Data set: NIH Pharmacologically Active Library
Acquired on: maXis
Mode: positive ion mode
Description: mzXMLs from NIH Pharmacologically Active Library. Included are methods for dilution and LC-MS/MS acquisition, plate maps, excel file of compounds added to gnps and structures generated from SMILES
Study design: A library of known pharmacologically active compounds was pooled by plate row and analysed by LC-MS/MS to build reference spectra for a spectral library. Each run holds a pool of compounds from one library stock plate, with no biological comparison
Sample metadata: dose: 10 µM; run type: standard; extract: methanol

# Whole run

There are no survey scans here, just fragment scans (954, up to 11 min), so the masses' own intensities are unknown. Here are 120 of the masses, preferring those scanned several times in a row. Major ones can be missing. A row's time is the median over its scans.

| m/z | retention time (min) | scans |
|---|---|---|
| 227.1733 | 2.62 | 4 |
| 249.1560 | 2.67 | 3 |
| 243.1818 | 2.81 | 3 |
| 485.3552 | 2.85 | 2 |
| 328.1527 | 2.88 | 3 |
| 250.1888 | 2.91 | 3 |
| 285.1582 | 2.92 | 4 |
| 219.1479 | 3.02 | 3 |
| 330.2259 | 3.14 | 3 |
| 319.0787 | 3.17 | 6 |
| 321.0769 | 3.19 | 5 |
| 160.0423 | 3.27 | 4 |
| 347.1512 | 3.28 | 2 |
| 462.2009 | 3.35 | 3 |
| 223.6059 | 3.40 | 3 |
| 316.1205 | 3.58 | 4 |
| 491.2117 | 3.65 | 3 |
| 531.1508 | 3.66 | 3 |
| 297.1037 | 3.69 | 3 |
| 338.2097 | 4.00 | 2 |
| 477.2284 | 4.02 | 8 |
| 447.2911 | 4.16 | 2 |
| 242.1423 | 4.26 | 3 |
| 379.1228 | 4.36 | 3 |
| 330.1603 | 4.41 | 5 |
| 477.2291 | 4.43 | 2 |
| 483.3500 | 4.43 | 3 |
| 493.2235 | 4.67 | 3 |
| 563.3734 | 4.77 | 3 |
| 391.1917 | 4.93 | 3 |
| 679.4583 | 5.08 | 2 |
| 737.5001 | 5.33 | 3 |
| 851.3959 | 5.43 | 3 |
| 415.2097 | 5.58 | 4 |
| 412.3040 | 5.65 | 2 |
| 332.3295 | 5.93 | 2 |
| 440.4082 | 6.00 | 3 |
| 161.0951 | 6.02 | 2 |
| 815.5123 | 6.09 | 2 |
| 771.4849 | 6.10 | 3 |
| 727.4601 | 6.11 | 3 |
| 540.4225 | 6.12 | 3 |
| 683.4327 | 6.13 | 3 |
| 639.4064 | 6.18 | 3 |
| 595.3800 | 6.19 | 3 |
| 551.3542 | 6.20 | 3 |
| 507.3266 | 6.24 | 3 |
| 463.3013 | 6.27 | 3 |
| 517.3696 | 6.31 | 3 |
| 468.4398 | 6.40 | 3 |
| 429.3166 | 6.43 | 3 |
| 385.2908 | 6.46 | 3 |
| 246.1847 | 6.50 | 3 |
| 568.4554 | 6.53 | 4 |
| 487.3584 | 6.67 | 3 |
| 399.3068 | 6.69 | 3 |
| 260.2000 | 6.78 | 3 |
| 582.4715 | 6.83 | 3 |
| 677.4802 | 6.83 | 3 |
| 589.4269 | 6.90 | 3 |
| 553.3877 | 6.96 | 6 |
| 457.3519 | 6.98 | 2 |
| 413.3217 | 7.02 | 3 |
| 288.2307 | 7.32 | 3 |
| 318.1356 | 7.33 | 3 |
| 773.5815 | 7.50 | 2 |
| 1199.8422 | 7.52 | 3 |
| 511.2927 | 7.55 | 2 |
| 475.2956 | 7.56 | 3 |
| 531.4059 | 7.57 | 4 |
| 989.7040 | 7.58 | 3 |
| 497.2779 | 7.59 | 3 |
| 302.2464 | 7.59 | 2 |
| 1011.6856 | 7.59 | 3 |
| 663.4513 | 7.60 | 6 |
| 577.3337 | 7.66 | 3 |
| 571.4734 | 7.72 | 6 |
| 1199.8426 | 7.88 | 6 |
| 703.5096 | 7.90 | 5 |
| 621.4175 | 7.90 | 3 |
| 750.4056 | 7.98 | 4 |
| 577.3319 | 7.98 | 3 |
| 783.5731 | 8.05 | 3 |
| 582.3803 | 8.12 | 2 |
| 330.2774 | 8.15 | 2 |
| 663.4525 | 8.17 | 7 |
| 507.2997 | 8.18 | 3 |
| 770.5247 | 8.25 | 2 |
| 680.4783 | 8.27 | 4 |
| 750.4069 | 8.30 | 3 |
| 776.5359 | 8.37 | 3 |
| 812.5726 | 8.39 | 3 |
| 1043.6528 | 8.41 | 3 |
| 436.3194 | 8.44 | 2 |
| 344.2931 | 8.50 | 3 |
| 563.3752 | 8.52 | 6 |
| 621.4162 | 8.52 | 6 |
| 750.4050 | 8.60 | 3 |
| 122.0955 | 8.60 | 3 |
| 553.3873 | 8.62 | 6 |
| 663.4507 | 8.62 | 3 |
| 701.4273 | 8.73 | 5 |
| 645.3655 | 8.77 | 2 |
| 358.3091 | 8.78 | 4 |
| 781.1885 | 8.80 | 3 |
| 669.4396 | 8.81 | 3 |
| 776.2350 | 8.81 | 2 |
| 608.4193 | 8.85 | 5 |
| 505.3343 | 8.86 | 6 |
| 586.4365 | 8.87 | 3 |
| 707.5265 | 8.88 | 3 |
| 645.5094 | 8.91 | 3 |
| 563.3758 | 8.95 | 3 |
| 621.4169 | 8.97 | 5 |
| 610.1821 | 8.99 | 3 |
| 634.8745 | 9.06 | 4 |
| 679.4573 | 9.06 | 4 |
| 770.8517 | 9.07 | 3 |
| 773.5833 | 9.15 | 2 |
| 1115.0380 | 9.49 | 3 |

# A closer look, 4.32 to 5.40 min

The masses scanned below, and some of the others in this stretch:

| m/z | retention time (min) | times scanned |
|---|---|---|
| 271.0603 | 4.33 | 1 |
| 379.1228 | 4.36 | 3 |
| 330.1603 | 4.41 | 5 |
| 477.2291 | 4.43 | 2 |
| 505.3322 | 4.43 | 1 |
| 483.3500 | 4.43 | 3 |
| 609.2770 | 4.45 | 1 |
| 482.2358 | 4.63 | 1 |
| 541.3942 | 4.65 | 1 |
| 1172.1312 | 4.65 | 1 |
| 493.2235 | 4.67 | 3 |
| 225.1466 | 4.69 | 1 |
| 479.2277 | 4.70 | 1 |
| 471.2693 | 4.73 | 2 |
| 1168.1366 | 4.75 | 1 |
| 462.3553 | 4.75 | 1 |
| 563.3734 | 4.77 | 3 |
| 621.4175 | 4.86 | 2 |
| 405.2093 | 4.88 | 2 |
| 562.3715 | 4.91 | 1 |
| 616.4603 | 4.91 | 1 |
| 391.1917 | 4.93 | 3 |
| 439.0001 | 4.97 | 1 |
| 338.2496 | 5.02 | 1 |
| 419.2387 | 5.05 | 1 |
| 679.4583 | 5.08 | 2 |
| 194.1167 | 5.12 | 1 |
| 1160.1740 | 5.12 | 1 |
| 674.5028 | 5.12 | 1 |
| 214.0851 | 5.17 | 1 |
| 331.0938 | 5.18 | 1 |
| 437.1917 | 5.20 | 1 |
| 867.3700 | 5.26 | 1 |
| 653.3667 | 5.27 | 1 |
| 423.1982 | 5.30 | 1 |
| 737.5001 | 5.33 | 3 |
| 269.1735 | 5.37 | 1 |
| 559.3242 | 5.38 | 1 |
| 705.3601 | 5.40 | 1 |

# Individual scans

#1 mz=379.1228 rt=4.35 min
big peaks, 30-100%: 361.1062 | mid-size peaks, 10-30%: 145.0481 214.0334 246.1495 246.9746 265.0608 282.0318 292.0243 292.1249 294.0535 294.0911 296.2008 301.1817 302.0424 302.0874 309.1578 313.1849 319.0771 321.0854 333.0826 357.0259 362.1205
Composition C17H17F6N2O+; not identified further. A better scan would help confirm this. Much of the strong signal is not assigned to this ion.

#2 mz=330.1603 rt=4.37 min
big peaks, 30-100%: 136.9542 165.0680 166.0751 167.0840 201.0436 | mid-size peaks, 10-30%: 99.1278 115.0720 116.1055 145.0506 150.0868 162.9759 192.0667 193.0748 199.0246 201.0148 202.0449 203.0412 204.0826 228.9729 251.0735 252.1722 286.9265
[M+H]+ of C20H24ClNO; best candidate, uncertain: cloperastine, Clc1ccc(C(OCCN2CCCCC2)c2ccccc2)cc1. Much of the strong signal is not assigned to this ion.

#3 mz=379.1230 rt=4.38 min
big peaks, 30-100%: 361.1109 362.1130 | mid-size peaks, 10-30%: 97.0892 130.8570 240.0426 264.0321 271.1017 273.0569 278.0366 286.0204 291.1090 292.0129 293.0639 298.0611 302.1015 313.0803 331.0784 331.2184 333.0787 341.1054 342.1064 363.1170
[M+H]+ of C17H16F6N2O; best candidate, uncertain: mefloquine, OC(c1cc(C(F)(F)F)nc2c(C(F)(F)F)cccc12)C1CCCCN1. Confidence 0.61.
Structure candidates for C17H16F6N2O [M+H]+, most likely first: mefloquine, OC(c1cc(C(F)(F)F)nc2c(C(F)(F)F)cccc12)C1CCCCN1 (61%); OCc1c(C2CCCCN2)c(C(F)(F)F)nc2c(C(F)(F)F)cccc12 (3%); none of these (36%)
Annotated peaks: 361.1109: C17H15F6N2+ (H2O lost); 333.0787: C15H11F6N2+ (C2H6O lost); 298.0611: C15H9F5N+; 278.0366: C12H6F6N+ (C5H11NO lost); 271.1017: C13H14F3N2O+ (C4H3F3 lost)

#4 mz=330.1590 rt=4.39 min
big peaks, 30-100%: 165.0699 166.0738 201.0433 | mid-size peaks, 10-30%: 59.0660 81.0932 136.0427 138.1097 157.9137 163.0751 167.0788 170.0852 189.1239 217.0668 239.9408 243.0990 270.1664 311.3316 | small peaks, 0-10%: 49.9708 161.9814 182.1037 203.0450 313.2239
Composition C20H25ClNO+; not identified further. Much of the strong signal is not assigned to this ion.

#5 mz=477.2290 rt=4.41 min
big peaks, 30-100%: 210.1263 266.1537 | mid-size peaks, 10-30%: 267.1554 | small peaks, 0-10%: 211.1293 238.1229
[M+H]+ of C29H33ClN2O2: Loperamide, CN(C)C(=O)C(CCN1CCC(O)(c2ccc(Cl)cc2)CC1)(c1ccccc1)c1ccccc1. Confidence 1.00. Class: Benzene and substituted derivatives.
Structure candidates for C29H33ClN2O2 [M+H]+, most likely first: Loperamide, CN(C)C(=O)C(CCN1CCC(O)(c2ccc(Cl)cc2)CC1)(c1ccccc1)c1ccccc1 (100%); none of these (0%)
Annotated peaks: 266.1537: C18H20NO+; 238.1229: C16H16NO+

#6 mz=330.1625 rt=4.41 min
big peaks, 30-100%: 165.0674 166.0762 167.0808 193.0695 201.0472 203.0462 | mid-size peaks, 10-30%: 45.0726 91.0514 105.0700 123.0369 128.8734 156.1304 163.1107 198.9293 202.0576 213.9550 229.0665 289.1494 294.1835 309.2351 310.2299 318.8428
[M+H]+ of C20H24ClNO; best candidate, uncertain: cloperastine, Clc1ccc(C(OCCN2CCCCC2)c2ccccc2)cc1. Much of the strong signal is not assigned to this ion.

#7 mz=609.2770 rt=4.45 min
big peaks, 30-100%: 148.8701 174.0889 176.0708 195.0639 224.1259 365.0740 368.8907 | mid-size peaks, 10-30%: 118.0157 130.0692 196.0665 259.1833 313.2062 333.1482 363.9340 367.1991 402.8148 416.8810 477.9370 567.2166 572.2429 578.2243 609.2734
[M+H]+ of C33H40N2O9; best candidate, uncertain: Reserpine, COC(=O)C1C2CC3c4[nH]c5cc(OC)ccc5c4CCN3CC2CC(OC(=O)c2cc(OC)c(OC)c(OC)c2)C1OC.

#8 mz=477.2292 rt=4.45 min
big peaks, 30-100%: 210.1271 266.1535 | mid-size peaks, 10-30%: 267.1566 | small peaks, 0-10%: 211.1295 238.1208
[M+H]+ of C29H33ClN2O2: Loperamide, CN(C)C(=O)C(CCN1CCC(O)(c2ccc(Cl)cc2)CC1)(c1ccccc1)c1ccccc1. Confidence 1.00. Class: Benzene and substituted derivatives.
Structure candidates for C29H33ClN2O2 [M+H]+, most likely first: Loperamide, CN(C)C(=O)C(CCN1CCC(O)(c2ccc(Cl)cc2)CC1)(c1ccccc1)c1ccccc1 (100%); none of these (0%)
Annotated peaks: 266.1535: C18H20NO+; 238.1208: C16H16NO+

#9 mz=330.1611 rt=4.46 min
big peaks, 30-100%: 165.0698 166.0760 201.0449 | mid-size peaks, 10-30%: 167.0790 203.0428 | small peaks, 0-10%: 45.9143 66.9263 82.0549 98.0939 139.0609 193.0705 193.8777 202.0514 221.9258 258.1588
Composition C20H25ClNO+; not identified further. Confidence 0.98.
Annotated peaks: 201.0449: C13H10Cl+ (C7H15NO lost); 165.0698: C13H9+ (C7H16ClNO lost)

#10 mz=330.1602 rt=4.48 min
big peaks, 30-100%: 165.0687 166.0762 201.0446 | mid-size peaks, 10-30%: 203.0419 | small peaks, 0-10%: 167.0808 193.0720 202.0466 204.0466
Composition C20H25ClNO+; not identified further. Confidence 0.98.
Annotated peaks: 201.0446: C13H10Cl+ (C7H15NO lost); 165.0687: C13H9+ (C7H16ClNO lost)

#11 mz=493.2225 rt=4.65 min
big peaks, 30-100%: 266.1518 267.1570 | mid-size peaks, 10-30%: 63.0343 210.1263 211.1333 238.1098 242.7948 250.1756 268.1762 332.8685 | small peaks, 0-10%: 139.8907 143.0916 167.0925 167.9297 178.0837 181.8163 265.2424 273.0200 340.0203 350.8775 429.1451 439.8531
Likely formula C29H33ClN2O3 ([M+H]+, ion C29H34ClN2O3+). Confidence 0.90.
Structure candidates for C29H33ClN2O3 [M+H]+, most likely first: loperamide oxide, CN(C)C(=O)C(CC[N+]1([O-])CCC(O)(c2ccc(Cl)cc2)CC1)(c1ccccc1)c1ccccc1 (48%); CN(C)C(=O)C(CCN1CCC(O)(c2ccc(Cl)cc2)C(O)C1)(c1ccccc1)c1ccccc1 (in silico) (7%); none of these (45%)
Annotated peaks: 211.1333: C12H19O3+; 178.0837: C10H12NO2+; 167.0925: C6H16ClN2O+

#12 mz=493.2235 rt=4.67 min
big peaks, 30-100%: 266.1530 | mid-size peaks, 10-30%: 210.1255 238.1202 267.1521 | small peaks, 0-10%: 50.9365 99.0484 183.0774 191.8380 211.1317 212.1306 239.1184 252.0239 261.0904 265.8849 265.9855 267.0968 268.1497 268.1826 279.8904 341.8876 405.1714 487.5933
Likely formula C29H33ClN2O3 ([M+H]+, ion C29H34ClN2O3+). Confidence 0.90.
Structure candidates for C29H33ClN2O3 [M+H]+, most likely first: loperamide oxide, CN(C)C(=O)C(CC[N+]1([O-])CCC(O)(c2ccc(Cl)cc2)CC1)(c1ccccc1)c1ccccc1 (46%); CN(C)C(=O)C(CCN1CCC(O)(c2ccc(Cl)cc2)C(O)C1)(c1ccccc1)c1ccccc1 (in silico) (10%); none of these (44%)
Annotated peaks: 405.1714: C25H26ClN2O+ (C4H8O2 lost); 268.1826: C16H27ClN+; 267.1521: C16H24ClO+; 261.0904: C18H13O2+

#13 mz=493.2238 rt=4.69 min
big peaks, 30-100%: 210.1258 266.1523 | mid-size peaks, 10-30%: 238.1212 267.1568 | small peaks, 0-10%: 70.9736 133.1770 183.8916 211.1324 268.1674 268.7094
Likely formula C29H33ClN2O3 ([M+H]+, ion C29H34ClN2O3+). Confidence 0.90.
Structure candidates for C29H33ClN2O3 [M+H]+, most likely first: loperamide oxide, CN(C)C(=O)C(CC[N+]1([O-])CCC(O)(c2ccc(Cl)cc2)CC1)(c1ccccc1)c1ccccc1 (46%); CN(C)C(=O)C(CCN1CCC(O)(c2ccc(Cl)cc2)C(O)C1)(c1ccccc1)c1ccccc1 (in silico) (10%); none of these (44%)
Annotated peaks: 211.1324: C12H19O3+

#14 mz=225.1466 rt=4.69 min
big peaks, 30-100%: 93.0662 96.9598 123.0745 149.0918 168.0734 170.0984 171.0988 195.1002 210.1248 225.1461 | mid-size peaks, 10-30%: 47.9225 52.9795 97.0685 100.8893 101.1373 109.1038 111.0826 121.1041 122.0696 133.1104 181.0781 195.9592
Best ion formula, uncertain: C13H21O3+. A better scan would help confirm this. Much of the strong signal is not assigned to this ion.

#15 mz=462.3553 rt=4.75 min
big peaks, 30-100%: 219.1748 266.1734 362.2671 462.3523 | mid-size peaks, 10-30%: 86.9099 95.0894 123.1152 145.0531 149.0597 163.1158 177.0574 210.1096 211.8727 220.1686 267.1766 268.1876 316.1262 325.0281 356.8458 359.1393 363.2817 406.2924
Best ion formula, uncertain: C28H48NO4+. A better scan would help confirm this. Confidence 0.72.
Annotated peaks: 462.3523: precursor; 406.2924: C24H40NO4+ (C4H8 lost); 362.2671: C22H36NO3+ (C6H12O lost); 268.1876: C15H26NO3+ (C13H22O lost); 266.1734: C15H24NO3+ (C13H24O lost); 220.1686: C14H22NO+; 219.1748: C15H23O+; 210.1096: C11H16NO3+; 149.0597: C9H9O2+; 123.1152: C9H15+

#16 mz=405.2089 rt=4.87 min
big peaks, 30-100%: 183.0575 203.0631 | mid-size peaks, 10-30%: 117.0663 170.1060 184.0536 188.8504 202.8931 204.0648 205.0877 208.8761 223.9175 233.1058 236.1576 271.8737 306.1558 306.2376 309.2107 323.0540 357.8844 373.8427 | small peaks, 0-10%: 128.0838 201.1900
Best ion formula, uncertain: C26H27F2N2+. Much of the strong signal is not assigned to this ion.

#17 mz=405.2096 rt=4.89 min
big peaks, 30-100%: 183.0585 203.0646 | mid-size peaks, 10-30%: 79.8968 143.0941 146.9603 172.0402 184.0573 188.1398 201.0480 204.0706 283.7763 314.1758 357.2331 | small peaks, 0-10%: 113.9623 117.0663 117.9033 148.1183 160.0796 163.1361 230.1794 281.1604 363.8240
[M+H]+ of C26H26F2N2; best candidate, uncertain: flunarizine, Fc1ccc(C(c2ccc(F)cc2)N2CCN(CC=Cc3ccccc3)CC2)cc1. Confidence 0.61.
Structure candidates for C26H26F2N2 [M+H]+, most likely first: flunarizine, Fc1ccc(C(c2ccc(F)cc2)N2CCN(CC=Cc3ccccc3)CC2)cc1 (61%); none of these (39%)
Annotated peaks: 203.0646: C13H9F2+; 184.0573: C12H7FN+; 183.0585: C13H8F+

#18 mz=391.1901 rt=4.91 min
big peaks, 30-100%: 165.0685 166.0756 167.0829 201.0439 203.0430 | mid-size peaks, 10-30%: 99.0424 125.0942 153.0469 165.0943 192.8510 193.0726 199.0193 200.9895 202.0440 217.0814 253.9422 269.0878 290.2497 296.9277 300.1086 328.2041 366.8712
[M+H]+ of C25H27ClN2; best candidate, uncertain: Meclizine, Cc1cccc(CN2CCN(C(c3ccccc3)c3ccc(Cl)cc3)CC2)c1. Much of the strong signal is not assigned to this ion.

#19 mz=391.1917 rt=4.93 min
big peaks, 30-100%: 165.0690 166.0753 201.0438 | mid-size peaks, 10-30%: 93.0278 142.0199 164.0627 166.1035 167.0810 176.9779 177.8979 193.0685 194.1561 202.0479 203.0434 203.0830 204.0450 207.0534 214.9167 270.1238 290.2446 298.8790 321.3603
[M+H]+ of C25H27ClN2; best candidate, uncertain: Meclizine, Cc1cccc(CN2CCN(C(c3ccccc3)c3ccc(Cl)cc3)CC2)c1. Confidence 0.61. Class: Benzene and substituted derivatives.
Structure candidates for C25H27ClN2 [M+H]+, most likely first: Meclizine, Cc1cccc(CN2CCN(C(c3ccccc3)c3ccc(Cl)cc3)CC2)c1 (61%); none of these (39%)
Annotated peaks: 270.1238: C20H16N+ (C5H12ClN lost); 203.0830: C16H11+ (C9H17ClN2 lost); 165.0690: C13H9+

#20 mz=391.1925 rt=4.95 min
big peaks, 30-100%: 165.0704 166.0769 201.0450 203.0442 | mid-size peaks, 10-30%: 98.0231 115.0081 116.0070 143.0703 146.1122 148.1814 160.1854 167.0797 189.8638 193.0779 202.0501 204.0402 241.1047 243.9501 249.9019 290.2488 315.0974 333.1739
[M+H]+ of C25H27ClN2; best candidate, uncertain: Meclizine, Cc1cccc(CN2CCN(C(c3ccccc3)c3ccc(Cl)cc3)CC2)c1. Much of the strong signal is not assigned to this ion.

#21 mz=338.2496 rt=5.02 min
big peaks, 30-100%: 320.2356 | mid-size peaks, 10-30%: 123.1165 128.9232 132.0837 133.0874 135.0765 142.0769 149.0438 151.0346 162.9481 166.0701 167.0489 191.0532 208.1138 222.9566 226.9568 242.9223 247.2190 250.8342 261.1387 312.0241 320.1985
Best ion formula, uncertain: C20H36NOS+. Much of the strong signal is not assigned to this ion.

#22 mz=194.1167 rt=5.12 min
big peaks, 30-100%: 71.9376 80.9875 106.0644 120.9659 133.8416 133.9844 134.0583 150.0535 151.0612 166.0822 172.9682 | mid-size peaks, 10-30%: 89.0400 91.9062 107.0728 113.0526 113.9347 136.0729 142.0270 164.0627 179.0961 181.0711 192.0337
Tentatively Ethyl 4-(dimethylamino)benzoate, CCOC(=O)c1ccc(N(C)C)cc1 or a related isomer (C11H15NO2, [M+H]+). Much of the strong signal is not assigned to this ion.

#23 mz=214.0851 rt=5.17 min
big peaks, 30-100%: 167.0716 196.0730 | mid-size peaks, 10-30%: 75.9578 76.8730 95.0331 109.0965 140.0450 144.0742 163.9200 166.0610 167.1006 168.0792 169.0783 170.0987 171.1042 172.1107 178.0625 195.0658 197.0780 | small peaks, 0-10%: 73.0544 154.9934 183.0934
[M+H]+ of C13H11NO2; best candidate, uncertain: N-phenylanthranilic acid, O=C(O)c1ccccc1Nc1ccccc1. Confidence 0.61.
Structure candidates for C13H11NO2 [M+H]+, most likely first: N-phenylanthranilic acid, O=C(O)c1ccccc1Nc1ccccc1 (61%); none of these (39%)
Annotated peaks: 196.0730: C13H10NO+ (H2O lost); 178.0625: C13H8N+ (2 H2O lost); 168.0792: C12H10N+ (CH2O2 lost)

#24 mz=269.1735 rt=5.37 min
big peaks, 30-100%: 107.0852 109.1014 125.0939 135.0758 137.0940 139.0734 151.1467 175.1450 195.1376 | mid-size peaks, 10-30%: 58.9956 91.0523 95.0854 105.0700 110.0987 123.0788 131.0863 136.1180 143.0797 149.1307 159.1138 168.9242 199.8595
Best ion formula, uncertain: C15H25O4+.

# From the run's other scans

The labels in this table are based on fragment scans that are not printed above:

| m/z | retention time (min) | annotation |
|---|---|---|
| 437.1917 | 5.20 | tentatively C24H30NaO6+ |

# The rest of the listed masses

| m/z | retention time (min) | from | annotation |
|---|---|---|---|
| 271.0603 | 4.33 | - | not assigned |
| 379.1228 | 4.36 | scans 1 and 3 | tentatively mefloquine, C17H16F6N2O [M+H]+ |
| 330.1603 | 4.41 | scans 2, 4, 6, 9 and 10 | tentatively cloperastine, C20H24ClNO [M+H]+ (the spectrum may be mixed) |
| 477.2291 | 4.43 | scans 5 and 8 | Loperamide, C29H33ClN2O2 [M+H]+ |
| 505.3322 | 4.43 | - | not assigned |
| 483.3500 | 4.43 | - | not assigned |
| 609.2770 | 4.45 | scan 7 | tentatively Reserpine, C33H40N2O9 [M+H]+, often an added standard |
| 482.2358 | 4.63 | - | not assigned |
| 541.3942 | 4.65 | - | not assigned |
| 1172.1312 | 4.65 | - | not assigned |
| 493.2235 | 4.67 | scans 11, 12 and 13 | probably C29H33ClN2O3 [M+H]+ |
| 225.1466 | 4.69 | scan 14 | tentatively C13H21O3+ (the spectrum may be mixed) |
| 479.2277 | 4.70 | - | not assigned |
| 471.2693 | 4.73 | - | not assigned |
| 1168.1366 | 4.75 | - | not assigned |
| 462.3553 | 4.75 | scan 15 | tentatively C28H48NO4+ |
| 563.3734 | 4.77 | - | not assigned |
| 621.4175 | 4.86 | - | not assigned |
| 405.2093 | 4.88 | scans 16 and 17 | tentatively flunarizine, C26H26F2N2 [M+H]+ |
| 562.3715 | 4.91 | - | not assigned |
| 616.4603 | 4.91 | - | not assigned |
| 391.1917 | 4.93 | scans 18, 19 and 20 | tentatively Meclizine, C25H27ClN2 [M+H]+ (the spectrum may be mixed) |
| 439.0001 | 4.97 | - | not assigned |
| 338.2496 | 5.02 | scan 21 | tentatively C20H36NOS+ (the spectrum may be mixed) |
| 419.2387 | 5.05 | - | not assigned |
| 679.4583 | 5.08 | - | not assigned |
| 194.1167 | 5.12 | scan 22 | tentatively Ethyl 4-(dimethylamino)benzoate or an isomer, C11H15NO2 [M+H]+ (the spectrum may be mixed) |
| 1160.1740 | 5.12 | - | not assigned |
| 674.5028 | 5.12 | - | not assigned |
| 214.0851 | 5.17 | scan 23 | tentatively N-phenylanthranilic acid, C13H11NO2 [M+H]+ |
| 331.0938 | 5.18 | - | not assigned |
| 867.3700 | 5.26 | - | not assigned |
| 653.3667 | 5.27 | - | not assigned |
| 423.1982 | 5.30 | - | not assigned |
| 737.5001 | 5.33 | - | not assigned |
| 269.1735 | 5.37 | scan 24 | tentatively C15H25O4+ |
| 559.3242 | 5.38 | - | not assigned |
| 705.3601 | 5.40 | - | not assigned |